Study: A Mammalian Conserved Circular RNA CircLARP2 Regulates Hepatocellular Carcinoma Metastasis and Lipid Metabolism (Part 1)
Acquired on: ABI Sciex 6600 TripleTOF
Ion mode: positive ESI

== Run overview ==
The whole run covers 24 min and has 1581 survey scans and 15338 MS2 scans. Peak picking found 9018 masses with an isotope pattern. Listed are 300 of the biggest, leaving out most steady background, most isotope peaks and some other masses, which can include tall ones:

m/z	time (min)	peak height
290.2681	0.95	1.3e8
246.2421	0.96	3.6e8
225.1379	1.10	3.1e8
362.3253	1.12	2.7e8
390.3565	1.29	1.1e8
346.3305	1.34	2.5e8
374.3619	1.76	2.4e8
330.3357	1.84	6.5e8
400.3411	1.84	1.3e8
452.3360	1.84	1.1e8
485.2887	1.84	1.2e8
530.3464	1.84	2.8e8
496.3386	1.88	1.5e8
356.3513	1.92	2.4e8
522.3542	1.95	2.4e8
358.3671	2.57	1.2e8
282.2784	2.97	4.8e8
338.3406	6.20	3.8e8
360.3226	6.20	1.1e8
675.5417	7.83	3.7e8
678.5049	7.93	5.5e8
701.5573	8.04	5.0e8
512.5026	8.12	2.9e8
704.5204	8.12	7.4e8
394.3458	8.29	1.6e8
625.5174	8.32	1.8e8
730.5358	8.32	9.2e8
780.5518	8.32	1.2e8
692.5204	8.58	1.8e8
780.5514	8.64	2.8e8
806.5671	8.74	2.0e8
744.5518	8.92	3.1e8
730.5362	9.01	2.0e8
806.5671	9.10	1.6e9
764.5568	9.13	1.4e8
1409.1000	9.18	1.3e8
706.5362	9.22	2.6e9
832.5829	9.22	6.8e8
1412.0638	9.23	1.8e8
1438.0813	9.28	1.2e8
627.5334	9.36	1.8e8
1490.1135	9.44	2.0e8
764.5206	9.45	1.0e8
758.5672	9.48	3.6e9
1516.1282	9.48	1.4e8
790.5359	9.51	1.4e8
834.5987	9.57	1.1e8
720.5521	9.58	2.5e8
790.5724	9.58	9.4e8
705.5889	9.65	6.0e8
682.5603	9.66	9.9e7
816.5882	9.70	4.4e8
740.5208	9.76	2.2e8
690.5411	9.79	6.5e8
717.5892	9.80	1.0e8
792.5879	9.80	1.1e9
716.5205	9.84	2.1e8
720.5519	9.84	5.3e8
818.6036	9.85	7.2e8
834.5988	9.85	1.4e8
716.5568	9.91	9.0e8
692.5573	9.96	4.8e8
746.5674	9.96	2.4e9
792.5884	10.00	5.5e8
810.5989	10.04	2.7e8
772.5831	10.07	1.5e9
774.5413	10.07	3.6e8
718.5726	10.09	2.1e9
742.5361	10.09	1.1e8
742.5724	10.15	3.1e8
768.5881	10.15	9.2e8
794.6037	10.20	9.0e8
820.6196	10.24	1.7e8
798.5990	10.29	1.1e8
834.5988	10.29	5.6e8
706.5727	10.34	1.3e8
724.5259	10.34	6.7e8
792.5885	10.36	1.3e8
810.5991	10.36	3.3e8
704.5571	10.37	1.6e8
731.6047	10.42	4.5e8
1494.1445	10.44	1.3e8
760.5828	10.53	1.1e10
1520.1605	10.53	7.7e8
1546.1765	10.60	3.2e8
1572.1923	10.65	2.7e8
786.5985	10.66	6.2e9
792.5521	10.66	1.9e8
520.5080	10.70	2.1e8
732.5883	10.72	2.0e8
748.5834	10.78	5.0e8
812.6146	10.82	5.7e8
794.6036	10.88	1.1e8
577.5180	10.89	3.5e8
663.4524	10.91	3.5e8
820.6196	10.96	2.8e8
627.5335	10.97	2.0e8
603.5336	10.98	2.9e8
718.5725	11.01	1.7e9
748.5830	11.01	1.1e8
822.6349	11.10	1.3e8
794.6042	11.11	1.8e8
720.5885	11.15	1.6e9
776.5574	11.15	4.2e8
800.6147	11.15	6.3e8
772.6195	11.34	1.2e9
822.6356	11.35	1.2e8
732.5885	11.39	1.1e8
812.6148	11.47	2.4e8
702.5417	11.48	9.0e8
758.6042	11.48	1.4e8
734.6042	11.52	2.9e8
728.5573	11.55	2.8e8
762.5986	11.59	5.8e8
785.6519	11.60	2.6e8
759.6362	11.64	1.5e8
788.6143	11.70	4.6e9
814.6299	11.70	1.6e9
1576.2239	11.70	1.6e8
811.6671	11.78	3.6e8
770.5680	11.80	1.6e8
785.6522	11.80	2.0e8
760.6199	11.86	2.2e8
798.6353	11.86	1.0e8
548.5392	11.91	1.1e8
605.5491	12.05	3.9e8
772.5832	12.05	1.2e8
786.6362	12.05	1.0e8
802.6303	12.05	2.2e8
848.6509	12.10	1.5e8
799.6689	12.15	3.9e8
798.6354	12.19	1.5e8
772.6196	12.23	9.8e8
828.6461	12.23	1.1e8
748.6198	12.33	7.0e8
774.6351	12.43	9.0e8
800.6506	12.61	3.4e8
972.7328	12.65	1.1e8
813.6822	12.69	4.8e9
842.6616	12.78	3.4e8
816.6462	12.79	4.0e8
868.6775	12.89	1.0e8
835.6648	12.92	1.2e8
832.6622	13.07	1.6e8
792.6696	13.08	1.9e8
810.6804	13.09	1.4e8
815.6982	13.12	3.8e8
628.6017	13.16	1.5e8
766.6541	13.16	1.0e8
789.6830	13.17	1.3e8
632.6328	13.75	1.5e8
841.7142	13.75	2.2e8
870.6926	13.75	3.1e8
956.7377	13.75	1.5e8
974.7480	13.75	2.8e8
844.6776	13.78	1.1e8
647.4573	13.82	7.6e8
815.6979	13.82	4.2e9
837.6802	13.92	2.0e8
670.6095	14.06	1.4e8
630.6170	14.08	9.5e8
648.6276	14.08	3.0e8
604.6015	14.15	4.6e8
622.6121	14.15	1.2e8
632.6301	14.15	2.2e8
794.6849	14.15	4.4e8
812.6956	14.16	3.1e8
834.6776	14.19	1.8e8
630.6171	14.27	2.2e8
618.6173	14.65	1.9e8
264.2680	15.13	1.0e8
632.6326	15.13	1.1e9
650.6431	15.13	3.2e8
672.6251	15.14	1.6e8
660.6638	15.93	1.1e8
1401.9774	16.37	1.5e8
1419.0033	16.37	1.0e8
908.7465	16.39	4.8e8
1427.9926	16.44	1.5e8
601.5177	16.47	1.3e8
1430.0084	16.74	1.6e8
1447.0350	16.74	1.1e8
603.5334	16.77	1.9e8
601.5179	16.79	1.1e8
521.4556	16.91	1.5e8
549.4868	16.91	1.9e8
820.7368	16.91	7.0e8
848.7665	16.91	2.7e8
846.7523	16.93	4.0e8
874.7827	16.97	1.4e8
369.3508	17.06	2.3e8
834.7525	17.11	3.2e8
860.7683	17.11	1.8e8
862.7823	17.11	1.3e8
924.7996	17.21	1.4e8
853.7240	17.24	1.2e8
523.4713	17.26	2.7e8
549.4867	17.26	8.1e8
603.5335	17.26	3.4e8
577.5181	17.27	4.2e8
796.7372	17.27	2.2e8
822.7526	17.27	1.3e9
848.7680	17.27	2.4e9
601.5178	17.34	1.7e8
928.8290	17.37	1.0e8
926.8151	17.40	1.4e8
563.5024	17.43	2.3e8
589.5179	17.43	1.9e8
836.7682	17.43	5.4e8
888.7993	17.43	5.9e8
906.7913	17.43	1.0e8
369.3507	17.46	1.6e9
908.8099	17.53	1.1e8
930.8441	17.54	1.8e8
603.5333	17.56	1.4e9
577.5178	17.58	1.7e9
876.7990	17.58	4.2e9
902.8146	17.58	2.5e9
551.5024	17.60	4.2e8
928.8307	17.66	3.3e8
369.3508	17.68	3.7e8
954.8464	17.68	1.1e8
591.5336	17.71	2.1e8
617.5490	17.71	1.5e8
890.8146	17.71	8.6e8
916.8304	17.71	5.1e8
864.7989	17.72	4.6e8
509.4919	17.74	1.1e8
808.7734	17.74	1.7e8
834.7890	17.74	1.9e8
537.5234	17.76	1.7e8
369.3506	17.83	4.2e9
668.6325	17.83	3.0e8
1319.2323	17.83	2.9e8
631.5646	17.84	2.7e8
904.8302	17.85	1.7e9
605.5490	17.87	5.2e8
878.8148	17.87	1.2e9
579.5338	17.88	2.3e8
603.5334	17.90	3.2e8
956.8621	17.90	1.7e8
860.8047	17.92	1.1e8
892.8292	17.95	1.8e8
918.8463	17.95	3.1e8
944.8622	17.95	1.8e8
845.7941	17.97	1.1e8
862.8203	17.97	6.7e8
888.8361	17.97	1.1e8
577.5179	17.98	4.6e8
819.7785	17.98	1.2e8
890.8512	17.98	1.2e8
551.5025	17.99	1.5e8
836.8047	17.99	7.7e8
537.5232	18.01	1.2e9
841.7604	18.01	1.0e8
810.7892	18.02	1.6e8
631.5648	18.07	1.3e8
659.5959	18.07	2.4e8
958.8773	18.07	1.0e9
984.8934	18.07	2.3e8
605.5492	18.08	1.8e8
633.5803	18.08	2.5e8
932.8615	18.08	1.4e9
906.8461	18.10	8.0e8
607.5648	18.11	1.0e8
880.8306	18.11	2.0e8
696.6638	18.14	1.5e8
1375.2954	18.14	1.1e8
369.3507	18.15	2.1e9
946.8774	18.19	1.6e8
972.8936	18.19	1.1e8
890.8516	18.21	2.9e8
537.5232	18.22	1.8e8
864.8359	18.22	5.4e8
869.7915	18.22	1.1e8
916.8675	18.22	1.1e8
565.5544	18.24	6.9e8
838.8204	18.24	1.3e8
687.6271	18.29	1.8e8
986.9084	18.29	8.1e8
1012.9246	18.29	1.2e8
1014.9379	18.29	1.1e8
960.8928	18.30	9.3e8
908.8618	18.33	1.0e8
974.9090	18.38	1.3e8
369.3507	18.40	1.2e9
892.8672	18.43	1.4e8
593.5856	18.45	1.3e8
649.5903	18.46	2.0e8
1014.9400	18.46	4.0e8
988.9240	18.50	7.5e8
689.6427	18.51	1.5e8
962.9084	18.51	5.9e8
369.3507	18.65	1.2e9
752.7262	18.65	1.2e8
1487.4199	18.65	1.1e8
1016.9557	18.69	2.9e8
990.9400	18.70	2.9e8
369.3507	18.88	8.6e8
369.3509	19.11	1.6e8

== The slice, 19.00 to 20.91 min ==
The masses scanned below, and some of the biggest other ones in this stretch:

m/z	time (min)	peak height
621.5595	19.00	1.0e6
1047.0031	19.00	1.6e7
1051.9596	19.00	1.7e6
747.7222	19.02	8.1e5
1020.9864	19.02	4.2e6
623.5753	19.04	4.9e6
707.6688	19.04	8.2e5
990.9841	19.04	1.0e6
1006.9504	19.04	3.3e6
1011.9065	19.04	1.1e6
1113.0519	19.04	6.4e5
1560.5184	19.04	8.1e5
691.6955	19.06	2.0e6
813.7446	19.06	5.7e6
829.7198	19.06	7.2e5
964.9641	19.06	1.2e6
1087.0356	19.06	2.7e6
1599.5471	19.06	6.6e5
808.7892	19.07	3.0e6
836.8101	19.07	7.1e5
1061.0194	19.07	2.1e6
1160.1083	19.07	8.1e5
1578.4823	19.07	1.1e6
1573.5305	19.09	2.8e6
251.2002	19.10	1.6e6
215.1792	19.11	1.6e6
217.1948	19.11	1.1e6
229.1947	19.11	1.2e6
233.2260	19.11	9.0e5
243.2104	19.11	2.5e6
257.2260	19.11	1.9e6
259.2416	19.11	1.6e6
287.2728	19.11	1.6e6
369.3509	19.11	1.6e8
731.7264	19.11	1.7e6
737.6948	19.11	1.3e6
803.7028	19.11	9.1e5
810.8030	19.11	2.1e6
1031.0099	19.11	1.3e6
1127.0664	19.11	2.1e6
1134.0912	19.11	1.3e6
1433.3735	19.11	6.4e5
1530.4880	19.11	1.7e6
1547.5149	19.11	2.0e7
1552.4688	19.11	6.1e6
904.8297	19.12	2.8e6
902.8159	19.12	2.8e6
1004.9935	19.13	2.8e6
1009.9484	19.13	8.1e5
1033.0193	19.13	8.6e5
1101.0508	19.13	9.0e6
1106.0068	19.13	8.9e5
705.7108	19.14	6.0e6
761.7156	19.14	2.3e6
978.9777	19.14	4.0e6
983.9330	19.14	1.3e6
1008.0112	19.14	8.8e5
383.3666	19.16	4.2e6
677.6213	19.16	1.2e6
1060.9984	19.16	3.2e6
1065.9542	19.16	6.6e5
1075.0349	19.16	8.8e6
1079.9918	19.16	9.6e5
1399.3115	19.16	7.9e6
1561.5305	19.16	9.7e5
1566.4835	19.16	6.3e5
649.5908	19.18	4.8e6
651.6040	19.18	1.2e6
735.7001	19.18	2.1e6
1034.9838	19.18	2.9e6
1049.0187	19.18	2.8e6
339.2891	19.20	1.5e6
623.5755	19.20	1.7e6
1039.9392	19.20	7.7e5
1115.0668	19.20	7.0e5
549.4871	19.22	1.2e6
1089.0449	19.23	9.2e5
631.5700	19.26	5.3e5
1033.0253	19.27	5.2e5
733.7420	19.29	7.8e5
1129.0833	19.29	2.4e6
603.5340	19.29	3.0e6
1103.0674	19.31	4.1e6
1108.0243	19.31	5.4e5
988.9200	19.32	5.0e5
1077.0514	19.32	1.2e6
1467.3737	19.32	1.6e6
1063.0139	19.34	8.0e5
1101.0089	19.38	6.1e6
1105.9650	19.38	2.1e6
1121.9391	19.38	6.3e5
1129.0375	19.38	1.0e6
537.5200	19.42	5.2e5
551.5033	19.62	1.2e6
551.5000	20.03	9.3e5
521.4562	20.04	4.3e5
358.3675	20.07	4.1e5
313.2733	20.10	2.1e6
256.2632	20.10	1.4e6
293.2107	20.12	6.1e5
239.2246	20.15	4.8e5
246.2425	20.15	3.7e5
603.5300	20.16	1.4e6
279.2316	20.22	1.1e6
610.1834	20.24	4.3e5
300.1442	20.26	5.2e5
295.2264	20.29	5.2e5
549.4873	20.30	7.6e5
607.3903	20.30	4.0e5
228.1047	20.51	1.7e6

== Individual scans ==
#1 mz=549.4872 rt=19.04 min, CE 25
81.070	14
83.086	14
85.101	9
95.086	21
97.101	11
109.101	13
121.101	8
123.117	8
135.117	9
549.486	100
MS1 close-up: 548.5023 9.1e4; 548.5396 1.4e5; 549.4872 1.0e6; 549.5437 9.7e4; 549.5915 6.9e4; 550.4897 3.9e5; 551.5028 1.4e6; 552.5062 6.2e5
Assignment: Ion C35H65O4+, likely [M+H-H2O]+ of C35H66O5; structure open. Class: Glycerolipids. This scan alone may not settle the call.
Fragment ions: m/z 81.070 C6H9+ | m/z 83.086 C6H11+ | m/z 85.101 C6H13+ | m/z 95.086 C7H11+ | m/z 97.101 C7H13+ | m/z 109.101 C8H13+ | m/z 121.101 C9H13+ | m/z 123.117 C9H15+ | m/z 135.117 C10H15+ | m/z 549.486 C35H65O4+ (precursor)

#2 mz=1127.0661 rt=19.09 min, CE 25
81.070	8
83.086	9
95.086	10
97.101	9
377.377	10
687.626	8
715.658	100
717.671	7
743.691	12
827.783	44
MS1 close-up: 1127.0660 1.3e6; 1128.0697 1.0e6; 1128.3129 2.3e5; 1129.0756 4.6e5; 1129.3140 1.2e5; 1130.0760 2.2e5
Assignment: Ion C73H140NO6+, likely [M+NH4]+ of C73H136O6; structure open. Class: Glycerolipids.
Fragment ions: m/z 81.070 C6H9+ | m/z 83.086 C6H11+ | m/z 95.086 C7H11+ | m/z 97.101 C7H13+ | m/z 377.377 C26H49O+ | m/z 715.658 C47H87O4+ | m/z 743.691 C49H91O4+ | m/z 827.783 C55H103O4+

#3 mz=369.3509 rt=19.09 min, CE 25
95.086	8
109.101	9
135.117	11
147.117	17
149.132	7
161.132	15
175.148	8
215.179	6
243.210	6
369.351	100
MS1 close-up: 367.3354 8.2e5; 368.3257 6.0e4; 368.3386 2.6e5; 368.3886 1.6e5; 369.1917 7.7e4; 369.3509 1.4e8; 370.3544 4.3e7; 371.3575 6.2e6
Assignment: Ion formula C27H45+; adduct and structure open. Class: Steroids and steroid derivatives.
Fragment ions: m/z 95.086 C7H11+ | m/z 109.101 C8H13+ | m/z 135.117 C10H15+ | m/z 147.117 C11H15+ | m/z 149.132 C11H17+ | m/z 161.132 C12H17+ | m/z 175.148 C13H19+ | m/z 215.179 C16H23+ | m/z 243.210 C18H27+ | m/z 369.351 C27H45+ (precursor)

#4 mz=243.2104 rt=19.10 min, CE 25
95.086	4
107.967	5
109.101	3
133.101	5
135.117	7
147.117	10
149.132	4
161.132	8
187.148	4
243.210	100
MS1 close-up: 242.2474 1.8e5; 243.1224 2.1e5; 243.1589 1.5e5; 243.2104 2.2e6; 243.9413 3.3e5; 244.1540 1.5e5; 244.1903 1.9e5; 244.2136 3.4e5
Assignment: Ion formula C18H27+; adduct and structure open.
Fragment ions: m/z 95.086 C7H11+ | m/z 109.101 C8H13+ | m/z 133.101 C10H13+ | m/z 135.117 C10H15+ | m/z 147.117 C11H15+ (C7H12 lost) | m/z 149.132 C11H17+ (C7H10 lost) | m/z 161.132 C12H17+ (C6H10 lost) | m/z 187.148 C14H19+ (C4H8 lost) | m/z 243.210 C18H27+ (precursor)

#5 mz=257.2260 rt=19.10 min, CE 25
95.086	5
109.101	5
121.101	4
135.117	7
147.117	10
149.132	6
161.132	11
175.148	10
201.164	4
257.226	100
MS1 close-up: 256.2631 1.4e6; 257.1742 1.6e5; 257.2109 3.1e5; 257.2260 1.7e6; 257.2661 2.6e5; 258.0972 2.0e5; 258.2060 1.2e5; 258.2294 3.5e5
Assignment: Ion formula C19H29+; adduct and structure open. Class: Steroids and steroid derivatives.
Fragment ions: m/z 95.086 C7H11+ | m/z 109.101 C8H13+ | m/z 121.101 C9H13+ | m/z 135.117 C10H15+ | m/z 147.117 C11H15+ | m/z 149.132 C11H17+ | m/z 161.132 C12H17+ (C7H12 lost) | m/z 175.148 C13H19+ (C6H10 lost) | m/z 201.164 C15H21+ (C4H8 lost) | m/z 257.226 C19H29+ (precursor)

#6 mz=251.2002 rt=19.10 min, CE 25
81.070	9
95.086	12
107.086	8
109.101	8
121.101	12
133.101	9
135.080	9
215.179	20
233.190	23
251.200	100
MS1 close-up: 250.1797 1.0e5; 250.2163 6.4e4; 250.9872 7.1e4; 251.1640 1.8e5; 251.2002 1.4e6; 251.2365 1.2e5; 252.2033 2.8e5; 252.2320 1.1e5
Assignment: Ion formula C16H27O2+; adduct and structure open.
Fragment ions: m/z 81.070 C6H9+ | m/z 95.086 C7H11+ | m/z 107.086 C8H11+ | m/z 109.101 C8H13+ | m/z 121.101 C9H13+ | m/z 133.101 C10H13+ | m/z 135.080 C9H11O+ | m/z 215.179 C16H23+ (2 H2O lost) | m/z 233.190 C16H25O+ (H2O lost) | m/z 251.200 C16H27O2+ (precursor)

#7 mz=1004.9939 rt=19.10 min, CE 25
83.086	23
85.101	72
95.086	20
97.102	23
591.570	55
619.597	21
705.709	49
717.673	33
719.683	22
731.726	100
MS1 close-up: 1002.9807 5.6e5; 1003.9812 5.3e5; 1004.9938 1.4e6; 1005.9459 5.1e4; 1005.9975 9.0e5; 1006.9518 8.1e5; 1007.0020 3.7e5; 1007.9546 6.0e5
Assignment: Ion formula probably C65H130NO5+.
Fragment ions: m/z 83.086 C6H11+ | m/z 85.101 C6H13+ | m/z 95.086 C7H11+ | m/z 97.102 C7H13+ | m/z 591.570 C39H75O3+ | m/z 731.726 C49H95O3+

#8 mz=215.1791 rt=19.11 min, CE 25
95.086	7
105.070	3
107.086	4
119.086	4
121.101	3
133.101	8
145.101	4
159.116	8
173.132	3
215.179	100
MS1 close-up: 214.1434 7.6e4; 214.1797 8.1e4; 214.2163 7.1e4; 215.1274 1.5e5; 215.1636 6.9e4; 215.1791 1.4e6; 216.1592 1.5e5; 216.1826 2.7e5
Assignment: Elutes with scan 3, whose fragments include this mass, so it may be a piece formed before the scan. Without that clue: Ion formula C16H23+; adduct and structure open.
Fragment ions: m/z 95.086 C7H11+ | m/z 105.070 C8H9+ | m/z 107.086 C8H11+ | m/z 119.086 C9H11+ (C7H12 lost) | m/z 121.101 C9H13+ (C7H10 lost) | m/z 133.101 C10H13+ (C6H10 lost) | m/z 145.101 C11H13+ (C5H10 lost) | m/z 159.116 C12H15+ (C4H8 lost) | m/z 173.132 C13H17+ (C3H6 lost) | m/z 215.179 C16H23+ (precursor)

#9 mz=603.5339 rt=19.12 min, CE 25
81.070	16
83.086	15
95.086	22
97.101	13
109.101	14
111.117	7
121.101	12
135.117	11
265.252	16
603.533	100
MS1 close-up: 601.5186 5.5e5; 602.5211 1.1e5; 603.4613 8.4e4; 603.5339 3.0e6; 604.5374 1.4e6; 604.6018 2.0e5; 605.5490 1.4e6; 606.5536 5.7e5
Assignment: Ion formula C39H71O4+; adduct and structure open. Class: Glycerolipids.
Fragment ions: m/z 81.070 C6H9+ | m/z 83.086 C6H11+ | m/z 95.086 C7H11+ | m/z 97.101 C7H13+ | m/z 109.101 C8H13+ | m/z 111.117 C8H15+ | m/z 121.101 C9H13+ | m/z 135.117 C10H15+ | m/z 265.252 C18H33O+ | m/z 603.533 C39H71O4+ (precursor)

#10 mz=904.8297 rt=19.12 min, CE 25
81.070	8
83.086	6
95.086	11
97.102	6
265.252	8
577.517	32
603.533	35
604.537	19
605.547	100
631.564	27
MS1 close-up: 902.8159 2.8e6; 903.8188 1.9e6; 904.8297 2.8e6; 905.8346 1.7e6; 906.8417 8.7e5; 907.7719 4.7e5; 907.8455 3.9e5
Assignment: Level 3: TG 54:2 | C57H106O6 | [M+NH4]+.
Fragment ions: m/z 81.070 C6H9+ | m/z 83.086 C6H11+ | m/z 95.086 C7H11+ | m/z 97.102 C7H13+ | m/z 265.252 C18H33O+ | m/z 603.533 C39H71O4+

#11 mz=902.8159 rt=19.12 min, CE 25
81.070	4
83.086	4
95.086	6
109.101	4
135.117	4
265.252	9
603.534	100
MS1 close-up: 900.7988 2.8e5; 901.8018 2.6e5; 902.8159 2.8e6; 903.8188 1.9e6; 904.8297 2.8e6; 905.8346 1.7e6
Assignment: triacylglycerol; TG 54:3; C57H104O6; [M+NH4]+. Sum composition; the individual chains are not resolved.
Fragment ions: m/z 81.070 C6H9+ | m/z 83.086 C6H11+ | m/z 95.086 C7H11+ | m/z 109.101 C8H13+ | m/z 135.117 C10H15+ | m/z 265.252 C18H33O+ | m/z 603.534 C39H71O4+

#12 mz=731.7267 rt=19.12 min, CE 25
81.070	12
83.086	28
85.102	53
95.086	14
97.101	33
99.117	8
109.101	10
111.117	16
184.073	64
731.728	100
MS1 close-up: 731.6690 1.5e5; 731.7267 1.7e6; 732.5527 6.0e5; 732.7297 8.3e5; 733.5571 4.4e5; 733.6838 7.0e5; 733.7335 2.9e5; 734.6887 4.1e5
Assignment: Comes out with scan 7, whose fragments include this mass, so it may be a piece formed before the scan. Going by this scan only: Low-mass fragments fit 111.117 C8H15+, 109.101 C8H13+, 99.117 C7H15+, 97.101 C7H13+, 95.086 C7H11+, 85.102 C6H13+, 83.086 C6H11+, 81.070 C6H9+.

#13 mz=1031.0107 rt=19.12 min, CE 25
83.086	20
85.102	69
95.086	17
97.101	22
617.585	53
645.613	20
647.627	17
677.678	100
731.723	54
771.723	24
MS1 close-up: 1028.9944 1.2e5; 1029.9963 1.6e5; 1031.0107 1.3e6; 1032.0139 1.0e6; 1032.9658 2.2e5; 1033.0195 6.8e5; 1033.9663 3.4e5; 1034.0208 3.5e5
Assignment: Ion formula probably C67H132NO5+.

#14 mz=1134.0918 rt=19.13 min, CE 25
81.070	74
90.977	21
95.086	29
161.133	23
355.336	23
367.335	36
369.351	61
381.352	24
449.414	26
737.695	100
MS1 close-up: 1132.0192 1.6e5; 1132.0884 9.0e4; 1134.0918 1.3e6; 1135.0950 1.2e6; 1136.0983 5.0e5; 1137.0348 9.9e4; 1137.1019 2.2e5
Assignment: Low-mass fragments fit 161.133 C12H17+, 95.086 C7H11+, 81.070 C6H9+.

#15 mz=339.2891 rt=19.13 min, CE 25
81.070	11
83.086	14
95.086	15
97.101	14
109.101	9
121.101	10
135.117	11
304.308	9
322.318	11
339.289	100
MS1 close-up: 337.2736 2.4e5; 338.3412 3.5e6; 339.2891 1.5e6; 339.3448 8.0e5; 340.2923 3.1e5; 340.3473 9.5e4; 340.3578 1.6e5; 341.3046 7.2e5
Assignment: Ion formula C21H39O3+; adduct and structure open. Class: Glycerolipids.
Fragment ions: m/z 81.070 C6H9+ | m/z 83.086 C6H11+ | m/z 95.086 C7H11+ | m/z 97.101 C7H13+ | m/z 109.101 C8H13+ | m/z 121.101 C9H13+ | m/z 135.117 C10H15+ | m/z 339.289 C21H39O3+ (precursor)

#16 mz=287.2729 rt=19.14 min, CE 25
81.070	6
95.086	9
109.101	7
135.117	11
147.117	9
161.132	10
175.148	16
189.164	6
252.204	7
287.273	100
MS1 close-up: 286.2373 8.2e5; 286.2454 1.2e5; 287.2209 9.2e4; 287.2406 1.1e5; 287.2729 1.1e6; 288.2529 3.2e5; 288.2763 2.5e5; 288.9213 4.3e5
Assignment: Ion formula C21H35+; adduct and structure open.
Fragment ions: m/z 81.070 C6H9+ | m/z 95.086 C7H11+ | m/z 109.101 C8H13+ | m/z 135.117 C10H15+ | m/z 147.117 C11H15+ | m/z 161.132 C12H17+ | m/z 175.148 C13H19+ | m/z 189.164 C14H21+ (C7H14 lost) | m/z 287.273 C21H35+ (precursor)

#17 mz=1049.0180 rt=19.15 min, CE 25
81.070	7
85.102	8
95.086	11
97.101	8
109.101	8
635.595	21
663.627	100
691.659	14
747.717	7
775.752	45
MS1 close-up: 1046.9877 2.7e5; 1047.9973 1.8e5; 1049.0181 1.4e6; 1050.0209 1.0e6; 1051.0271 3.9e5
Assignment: Ion formula C67H134NO6+; adduct and structure open.

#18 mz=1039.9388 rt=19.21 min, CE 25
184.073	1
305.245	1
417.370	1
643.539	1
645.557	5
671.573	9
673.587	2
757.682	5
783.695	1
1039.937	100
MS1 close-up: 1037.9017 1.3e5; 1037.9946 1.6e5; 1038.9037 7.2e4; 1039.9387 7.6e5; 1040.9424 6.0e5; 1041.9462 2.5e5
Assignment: Not annotated.

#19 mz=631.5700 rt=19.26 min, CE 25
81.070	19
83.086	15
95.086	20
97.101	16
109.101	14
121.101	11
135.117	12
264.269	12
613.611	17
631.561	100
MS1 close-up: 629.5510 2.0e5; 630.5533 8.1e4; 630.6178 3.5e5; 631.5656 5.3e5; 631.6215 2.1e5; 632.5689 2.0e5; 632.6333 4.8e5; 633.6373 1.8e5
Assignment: Low-mass fragments fit 135.117 C10H15+, 121.101 C9H13+, 109.101 C8H13+, 97.101 C7H13+, 95.086 C7H11+, 83.086 C6H11+, 81.070 C6H9+.

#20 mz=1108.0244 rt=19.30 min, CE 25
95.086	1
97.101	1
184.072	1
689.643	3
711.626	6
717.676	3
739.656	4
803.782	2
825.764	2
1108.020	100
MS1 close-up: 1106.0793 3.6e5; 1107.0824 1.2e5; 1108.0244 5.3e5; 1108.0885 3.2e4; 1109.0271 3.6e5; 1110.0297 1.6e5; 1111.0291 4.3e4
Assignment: Low-mass fragments fit 97.101 C7H13+, 95.086 C7H11+.

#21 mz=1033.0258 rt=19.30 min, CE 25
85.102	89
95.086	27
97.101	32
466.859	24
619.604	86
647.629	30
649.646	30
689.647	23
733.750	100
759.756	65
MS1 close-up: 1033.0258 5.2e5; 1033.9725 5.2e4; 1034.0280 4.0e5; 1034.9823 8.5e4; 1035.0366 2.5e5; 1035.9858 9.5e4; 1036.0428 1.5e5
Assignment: Low-mass fragments fit 97.101 C7H13+, 95.086 C7H11+, 85.102 C6H13+.

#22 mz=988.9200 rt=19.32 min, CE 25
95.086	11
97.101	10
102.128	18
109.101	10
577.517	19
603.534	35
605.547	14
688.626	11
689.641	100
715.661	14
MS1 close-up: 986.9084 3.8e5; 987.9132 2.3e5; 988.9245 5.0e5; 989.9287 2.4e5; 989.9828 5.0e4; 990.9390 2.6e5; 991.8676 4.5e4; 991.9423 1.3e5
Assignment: Ion formula C63H122NO6+; adduct and structure open.

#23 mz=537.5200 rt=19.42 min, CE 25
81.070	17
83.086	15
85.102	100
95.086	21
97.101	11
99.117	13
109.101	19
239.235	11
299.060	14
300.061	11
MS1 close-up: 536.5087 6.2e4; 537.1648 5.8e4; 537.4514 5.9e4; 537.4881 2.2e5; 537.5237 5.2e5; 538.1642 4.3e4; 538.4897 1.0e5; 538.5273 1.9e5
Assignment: Low-mass fragments fit 109.101 C8H13+, 99.117 C7H15+, 97.101 C7H13+, 95.086 C7H11+, 85.102 C6H13+, 83.086 C6H11+, 81.070 C6H9+.

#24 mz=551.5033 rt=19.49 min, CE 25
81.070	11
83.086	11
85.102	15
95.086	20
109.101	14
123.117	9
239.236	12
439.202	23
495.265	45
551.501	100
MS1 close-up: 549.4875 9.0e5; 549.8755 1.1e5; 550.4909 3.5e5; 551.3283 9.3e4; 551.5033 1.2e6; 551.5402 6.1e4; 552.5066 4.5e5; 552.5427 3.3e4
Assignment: Ion formula C35H67O4+; adduct and structure open.

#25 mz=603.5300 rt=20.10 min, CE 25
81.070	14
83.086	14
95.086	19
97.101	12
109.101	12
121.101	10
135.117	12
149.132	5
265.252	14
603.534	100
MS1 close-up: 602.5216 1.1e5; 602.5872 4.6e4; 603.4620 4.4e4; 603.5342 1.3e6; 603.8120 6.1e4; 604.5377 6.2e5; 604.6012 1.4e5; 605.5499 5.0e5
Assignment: Low-mass fragments fit 149.132 C11H17+, 135.117 C10H15+, 121.101 C9H13+, 109.101 C8H13+, 97.101 C7H13+, 95.086 C7H11+, 83.086 C6H11+, 81.070 C6H9+.

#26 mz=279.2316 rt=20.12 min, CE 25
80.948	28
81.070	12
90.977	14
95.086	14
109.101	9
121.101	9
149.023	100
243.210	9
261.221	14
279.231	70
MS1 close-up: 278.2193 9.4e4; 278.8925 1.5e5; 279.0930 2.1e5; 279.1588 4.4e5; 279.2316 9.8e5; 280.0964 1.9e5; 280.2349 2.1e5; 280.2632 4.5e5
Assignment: Ion formula C18H31O2+; adduct and structure open.

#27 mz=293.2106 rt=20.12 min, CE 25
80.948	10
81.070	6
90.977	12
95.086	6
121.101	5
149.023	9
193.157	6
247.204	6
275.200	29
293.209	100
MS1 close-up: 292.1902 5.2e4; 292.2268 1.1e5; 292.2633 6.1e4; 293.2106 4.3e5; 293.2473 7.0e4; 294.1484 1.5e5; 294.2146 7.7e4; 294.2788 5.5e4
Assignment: Mass differences fit H2O to 275.200. Low-mass fragments fit 121.101 C9H13+, 95.086 C7H11+, 81.070 C6H9+.

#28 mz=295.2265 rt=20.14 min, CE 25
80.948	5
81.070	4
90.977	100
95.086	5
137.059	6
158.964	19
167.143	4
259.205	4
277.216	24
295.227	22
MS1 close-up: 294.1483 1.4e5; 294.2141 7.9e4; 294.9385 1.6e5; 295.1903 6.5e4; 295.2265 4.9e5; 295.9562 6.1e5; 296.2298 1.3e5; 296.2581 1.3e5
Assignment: Ion C18H31O3+, likely [M+H]+ of C18H30O3; structure open. Much of the strong signal is not assigned to this ion.

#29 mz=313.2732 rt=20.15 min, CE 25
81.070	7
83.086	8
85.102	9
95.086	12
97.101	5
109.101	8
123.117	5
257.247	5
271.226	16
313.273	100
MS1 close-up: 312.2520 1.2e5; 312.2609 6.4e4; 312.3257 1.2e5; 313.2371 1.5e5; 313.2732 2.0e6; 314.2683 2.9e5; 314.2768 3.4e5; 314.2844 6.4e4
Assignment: Ion formula C19H37O3+; adduct and structure open.
Fragment ions: m/z 81.070 C6H9+ | m/z 83.086 C6H11+ | m/z 85.102 C6H13+ | m/z 95.086 C7H11+ | m/z 97.101 C7H13+ | m/z 109.101 C8H13+ | m/z 123.117 C9H15+ | m/z 257.247 C16H33O2+ (C3H4O lost) | m/z 313.273 C19H37O3+ (precursor)

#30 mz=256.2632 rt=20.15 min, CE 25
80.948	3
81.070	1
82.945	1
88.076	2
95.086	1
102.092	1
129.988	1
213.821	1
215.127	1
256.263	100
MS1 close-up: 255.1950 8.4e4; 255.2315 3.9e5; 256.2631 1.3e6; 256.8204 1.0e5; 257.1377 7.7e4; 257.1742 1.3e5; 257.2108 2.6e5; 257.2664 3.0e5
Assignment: Ion formula probably C16H34NO+.

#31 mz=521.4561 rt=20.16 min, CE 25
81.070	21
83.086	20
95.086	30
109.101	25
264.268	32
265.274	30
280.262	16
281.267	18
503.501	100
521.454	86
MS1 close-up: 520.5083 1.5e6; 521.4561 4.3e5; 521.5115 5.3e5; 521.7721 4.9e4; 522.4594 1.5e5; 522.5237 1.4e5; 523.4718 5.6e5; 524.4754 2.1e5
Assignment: Low-mass fragments fit 109.101 C8H13+, 95.086 C7H11+, 83.086 C6H11+, 81.070 C6H9+. The spectrum may be mixed.

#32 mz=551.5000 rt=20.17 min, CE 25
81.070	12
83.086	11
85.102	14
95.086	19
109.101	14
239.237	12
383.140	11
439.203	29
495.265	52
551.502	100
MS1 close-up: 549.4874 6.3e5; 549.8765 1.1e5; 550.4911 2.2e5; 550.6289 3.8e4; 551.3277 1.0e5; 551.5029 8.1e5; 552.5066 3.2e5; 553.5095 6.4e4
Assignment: Ion formula C35H67O4+; adduct and structure open.

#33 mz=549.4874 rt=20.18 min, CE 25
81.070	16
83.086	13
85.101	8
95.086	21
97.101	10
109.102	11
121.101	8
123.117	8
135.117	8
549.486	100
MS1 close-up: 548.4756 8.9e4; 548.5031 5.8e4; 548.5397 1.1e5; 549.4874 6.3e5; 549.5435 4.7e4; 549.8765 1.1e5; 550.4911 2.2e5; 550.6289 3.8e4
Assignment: Ion C35H65O4+, likely [M+H-H2O]+ of C35H66O5; structure open. Class: Glycerolipids.
Fragment ions: m/z 81.070 C6H9+ | m/z 83.086 C6H11+ | m/z 85.101 C6H13+ | m/z 95.086 C7H11+ | m/z 97.101 C7H13+ | m/z 109.102 C8H13+ | m/z 121.101 C9H13+ | m/z 123.117 C9H15+ | m/z 135.117 C10H15+ | m/z 549.486 C35H65O4+ (precursor)

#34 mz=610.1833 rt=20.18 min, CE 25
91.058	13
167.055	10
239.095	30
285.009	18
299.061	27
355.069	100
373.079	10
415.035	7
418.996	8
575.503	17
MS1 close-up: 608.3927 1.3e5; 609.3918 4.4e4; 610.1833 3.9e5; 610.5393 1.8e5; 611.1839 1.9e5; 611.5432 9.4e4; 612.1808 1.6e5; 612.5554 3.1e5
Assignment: Likely siloxane background ion.

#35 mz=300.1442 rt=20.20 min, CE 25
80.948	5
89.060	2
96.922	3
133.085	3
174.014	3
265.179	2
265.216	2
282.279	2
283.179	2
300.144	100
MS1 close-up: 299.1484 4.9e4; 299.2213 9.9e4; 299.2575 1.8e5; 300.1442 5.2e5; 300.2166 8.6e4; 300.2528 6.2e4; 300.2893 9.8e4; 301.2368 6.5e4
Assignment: Low-mass fragments fit 89.060 C4H9O2+. Possible markers: 89.060 (polyethylene glycol unit).

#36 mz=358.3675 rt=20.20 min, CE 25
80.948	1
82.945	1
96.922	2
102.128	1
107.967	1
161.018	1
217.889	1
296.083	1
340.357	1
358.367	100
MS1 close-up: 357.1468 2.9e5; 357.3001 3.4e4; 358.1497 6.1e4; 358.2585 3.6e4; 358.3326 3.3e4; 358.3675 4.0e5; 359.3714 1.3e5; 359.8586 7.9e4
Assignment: Ion formula probably C22H48NO2+. This scan alone may not settle the call.

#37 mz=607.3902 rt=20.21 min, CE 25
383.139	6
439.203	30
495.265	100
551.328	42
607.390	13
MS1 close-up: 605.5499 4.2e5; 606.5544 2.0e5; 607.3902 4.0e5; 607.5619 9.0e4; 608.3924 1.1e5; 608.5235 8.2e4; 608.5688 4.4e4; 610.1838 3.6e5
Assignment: Ion C38H56O4P+, likely [M+H]+ of C38H55O4P; structure open. Class: Organic phosphoric acids and derivatives.
Fragment ions: m/z 439.203 C26H32O4P+ | m/z 495.265 C30H40O4P+ | m/z 551.328 C34H48O4P+ (C4H8 lost) | m/z 607.390 C38H56O4P+ (precursor)
Candidates for C38H55O4P [M+H]+, with the chance of each: CC(C)(C)c1ccc(OP(=O)(Oc2ccc(C(C)(C)C)cc2C(C)(C)C)Oc2ccc(C(C)(C)C)cc2C(C)(C)C)cc1 (in silico) 0.16 | (2-tert-butylphenyl) bis(2,4-ditert-butylphenyl) phosphate, CC(C)(C)c1ccc(OP(=O)(Oc2ccccc2C(C)(C)C)Oc2ccc(C(C)(C)C)cc2C(C)(C)C)c(C(C)(C)C)c1 0.04 | none of these 0.80

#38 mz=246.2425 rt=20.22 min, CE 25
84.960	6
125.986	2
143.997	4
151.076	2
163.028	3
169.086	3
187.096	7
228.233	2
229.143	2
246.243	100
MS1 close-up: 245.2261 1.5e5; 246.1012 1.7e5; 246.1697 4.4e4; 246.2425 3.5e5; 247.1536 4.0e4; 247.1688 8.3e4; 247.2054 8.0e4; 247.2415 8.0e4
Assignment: Ion formula probably C14H32NO2+. The call may need more than this one scan.

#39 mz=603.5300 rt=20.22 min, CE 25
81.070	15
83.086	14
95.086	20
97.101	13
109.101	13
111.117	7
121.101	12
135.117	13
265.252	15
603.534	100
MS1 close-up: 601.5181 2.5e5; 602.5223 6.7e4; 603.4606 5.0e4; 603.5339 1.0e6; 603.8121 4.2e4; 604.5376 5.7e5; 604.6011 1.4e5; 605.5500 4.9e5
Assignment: Low-mass fragments fit 135.117 C10H15+, 121.101 C9H13+, 111.117 C8H15+, 109.101 C8H13+, 97.101 C7H13+, 95.086 C7H11+, 83.086 C6H11+, 81.070 C6H9+.

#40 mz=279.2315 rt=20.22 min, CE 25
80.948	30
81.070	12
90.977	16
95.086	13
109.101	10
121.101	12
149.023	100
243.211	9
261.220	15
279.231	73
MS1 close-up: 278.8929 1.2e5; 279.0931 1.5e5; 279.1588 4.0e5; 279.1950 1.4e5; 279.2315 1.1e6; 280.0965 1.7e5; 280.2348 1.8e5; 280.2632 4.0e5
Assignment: Ion formula C18H31O2+; adduct and structure open.

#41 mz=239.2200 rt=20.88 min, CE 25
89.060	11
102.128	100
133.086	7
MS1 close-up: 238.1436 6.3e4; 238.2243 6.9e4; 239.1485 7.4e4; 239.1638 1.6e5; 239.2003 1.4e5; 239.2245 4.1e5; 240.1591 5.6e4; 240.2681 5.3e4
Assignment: Low-mass fragments fit 102.128 C6H16N+.

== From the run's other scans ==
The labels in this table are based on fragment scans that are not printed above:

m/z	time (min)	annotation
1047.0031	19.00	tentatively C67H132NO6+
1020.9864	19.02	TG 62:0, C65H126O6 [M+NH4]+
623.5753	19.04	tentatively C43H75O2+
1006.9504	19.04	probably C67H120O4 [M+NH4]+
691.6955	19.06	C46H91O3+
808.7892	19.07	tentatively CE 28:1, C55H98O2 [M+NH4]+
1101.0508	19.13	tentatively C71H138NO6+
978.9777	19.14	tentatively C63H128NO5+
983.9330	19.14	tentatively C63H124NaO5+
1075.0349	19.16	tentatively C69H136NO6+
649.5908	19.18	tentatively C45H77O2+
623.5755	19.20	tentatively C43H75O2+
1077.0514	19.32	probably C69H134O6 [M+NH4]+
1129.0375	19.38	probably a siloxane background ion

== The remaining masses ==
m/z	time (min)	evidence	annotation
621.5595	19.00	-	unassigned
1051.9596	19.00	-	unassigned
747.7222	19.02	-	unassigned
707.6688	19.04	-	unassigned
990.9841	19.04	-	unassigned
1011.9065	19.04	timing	probably [M+Na]+ of the molecule that gives 1006.9504 (C67H120O4)
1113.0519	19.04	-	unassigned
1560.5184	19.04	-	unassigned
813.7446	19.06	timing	probably [M+Na]+ of the molecule that gives 808.7892 (tentatively CE 28:1)
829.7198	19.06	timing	probably [M+K]+ of the molecule that gives 808.7892 (tentatively CE 28:1)
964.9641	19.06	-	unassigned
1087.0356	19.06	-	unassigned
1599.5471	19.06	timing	probably [2M+NH4]+ of the molecule that gives 808.7892 (tentatively CE 28:1)
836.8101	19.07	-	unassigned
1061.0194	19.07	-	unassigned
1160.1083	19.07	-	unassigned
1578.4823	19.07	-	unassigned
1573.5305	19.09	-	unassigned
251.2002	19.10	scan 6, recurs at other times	C16H27O2+ (perhaps background, or a peak's tail)
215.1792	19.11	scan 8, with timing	C16H23+, probably an in-source fragment of the molecule that gives 369.3509 (C27H45+)
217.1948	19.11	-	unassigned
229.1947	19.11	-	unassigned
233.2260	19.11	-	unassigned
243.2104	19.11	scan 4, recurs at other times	C18H27+ (perhaps background, or a peak's tail)
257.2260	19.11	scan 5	C19H29+
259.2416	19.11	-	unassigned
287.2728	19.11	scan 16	C21H35+
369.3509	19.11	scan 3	C27H45+
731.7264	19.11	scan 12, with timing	probably an in-source fragment of the molecule that gives 1004.9935 (tentatively C65H130NO5+)
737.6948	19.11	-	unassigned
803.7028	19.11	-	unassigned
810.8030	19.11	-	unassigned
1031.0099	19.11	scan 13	tentatively C67H132NO5+
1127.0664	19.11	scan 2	probably C73H136O6 [M+NH4]+
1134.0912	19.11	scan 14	unassigned
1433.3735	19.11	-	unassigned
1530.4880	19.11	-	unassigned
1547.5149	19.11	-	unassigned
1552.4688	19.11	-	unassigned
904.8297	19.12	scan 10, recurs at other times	TG 54:2, C57H106O6 [M+NH4]+ (perhaps background, or a peak's tail)
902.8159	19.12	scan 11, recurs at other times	TG 54:3, C57H104O6 [M+NH4]+ (perhaps background, or a peak's tail)
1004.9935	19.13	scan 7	tentatively C65H130NO5+
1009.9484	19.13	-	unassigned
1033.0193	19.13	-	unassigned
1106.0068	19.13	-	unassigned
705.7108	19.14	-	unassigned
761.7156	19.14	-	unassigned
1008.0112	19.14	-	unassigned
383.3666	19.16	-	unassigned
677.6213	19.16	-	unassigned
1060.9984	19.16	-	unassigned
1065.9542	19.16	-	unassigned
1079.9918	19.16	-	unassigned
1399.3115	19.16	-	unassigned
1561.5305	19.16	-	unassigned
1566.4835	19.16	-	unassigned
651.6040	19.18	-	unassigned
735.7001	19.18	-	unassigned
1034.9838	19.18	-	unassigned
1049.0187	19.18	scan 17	probably C67H134NO6+
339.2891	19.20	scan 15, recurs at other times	C21H39O3+ (perhaps background, or a peak's tail)
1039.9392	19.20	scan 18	unassigned
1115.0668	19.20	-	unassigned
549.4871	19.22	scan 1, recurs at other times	probably C35H66O5 [M+H-H2O]+ (perhaps background, or a peak's tail)
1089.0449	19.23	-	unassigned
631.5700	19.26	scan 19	unassigned
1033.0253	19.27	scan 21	unassigned
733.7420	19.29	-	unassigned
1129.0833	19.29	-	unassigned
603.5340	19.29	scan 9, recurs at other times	C39H71O4+ (perhaps background, or a peak's tail)
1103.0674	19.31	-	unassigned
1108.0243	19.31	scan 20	unassigned
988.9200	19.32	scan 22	probably C63H122NO6+
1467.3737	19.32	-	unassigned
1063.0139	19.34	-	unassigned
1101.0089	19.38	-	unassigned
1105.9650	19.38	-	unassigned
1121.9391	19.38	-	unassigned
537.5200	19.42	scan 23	unassigned
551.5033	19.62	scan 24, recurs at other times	probably C35H67O4+ (perhaps background, or a peak's tail)
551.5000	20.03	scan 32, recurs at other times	probably C35H67O4+ (perhaps background, or a peak's tail)
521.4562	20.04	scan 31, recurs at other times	unassigned (perhaps background, or a peak's tail)
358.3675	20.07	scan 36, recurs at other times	tentatively C22H48NO2+ (perhaps background, or a peak's tail)
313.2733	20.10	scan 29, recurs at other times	C19H37O3+ (perhaps background, or a peak's tail)
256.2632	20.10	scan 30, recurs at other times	tentatively C16H34NO+ (perhaps background, or a peak's tail)
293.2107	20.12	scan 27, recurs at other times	unassigned (perhaps background, or a peak's tail)
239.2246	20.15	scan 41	unassigned
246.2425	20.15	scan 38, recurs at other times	tentatively C14H32NO2+ (perhaps background, or a peak's tail)
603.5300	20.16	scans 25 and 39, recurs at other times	unassigned (perhaps background, or a peak's tail)
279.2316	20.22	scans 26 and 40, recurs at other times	probably C18H31O2+ (perhaps background, or a peak's tail)
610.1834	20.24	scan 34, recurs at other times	probably a siloxane background ion (perhaps background, or a peak's tail)
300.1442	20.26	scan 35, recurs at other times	unassigned (perhaps background, or a peak's tail)
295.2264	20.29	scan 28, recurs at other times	probably C18H30O3 [M+H]+ (the spectrum may be mixed) (perhaps background, or a peak's tail)
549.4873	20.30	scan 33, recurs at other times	probably C35H66O5 [M+H-H2O]+ (perhaps background, or a peak's tail)
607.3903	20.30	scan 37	probably C38H55O4P [M+H]+
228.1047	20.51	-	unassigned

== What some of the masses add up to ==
- At 19.04 min, 2 masses probably come from one molecule, C67H120O4: 1006.9504 [M+NH4]+ and 1011.9065 [M+Na]+.
- At 19.07 min, 4 masses probably come from one molecule, tentatively CE 28:1 (C55H98O2): 808.7892 [M+NH4]+, 813.7446 [M+Na]+, 829.7198 [M+K]+ and 1599.5471 [2M+NH4]+.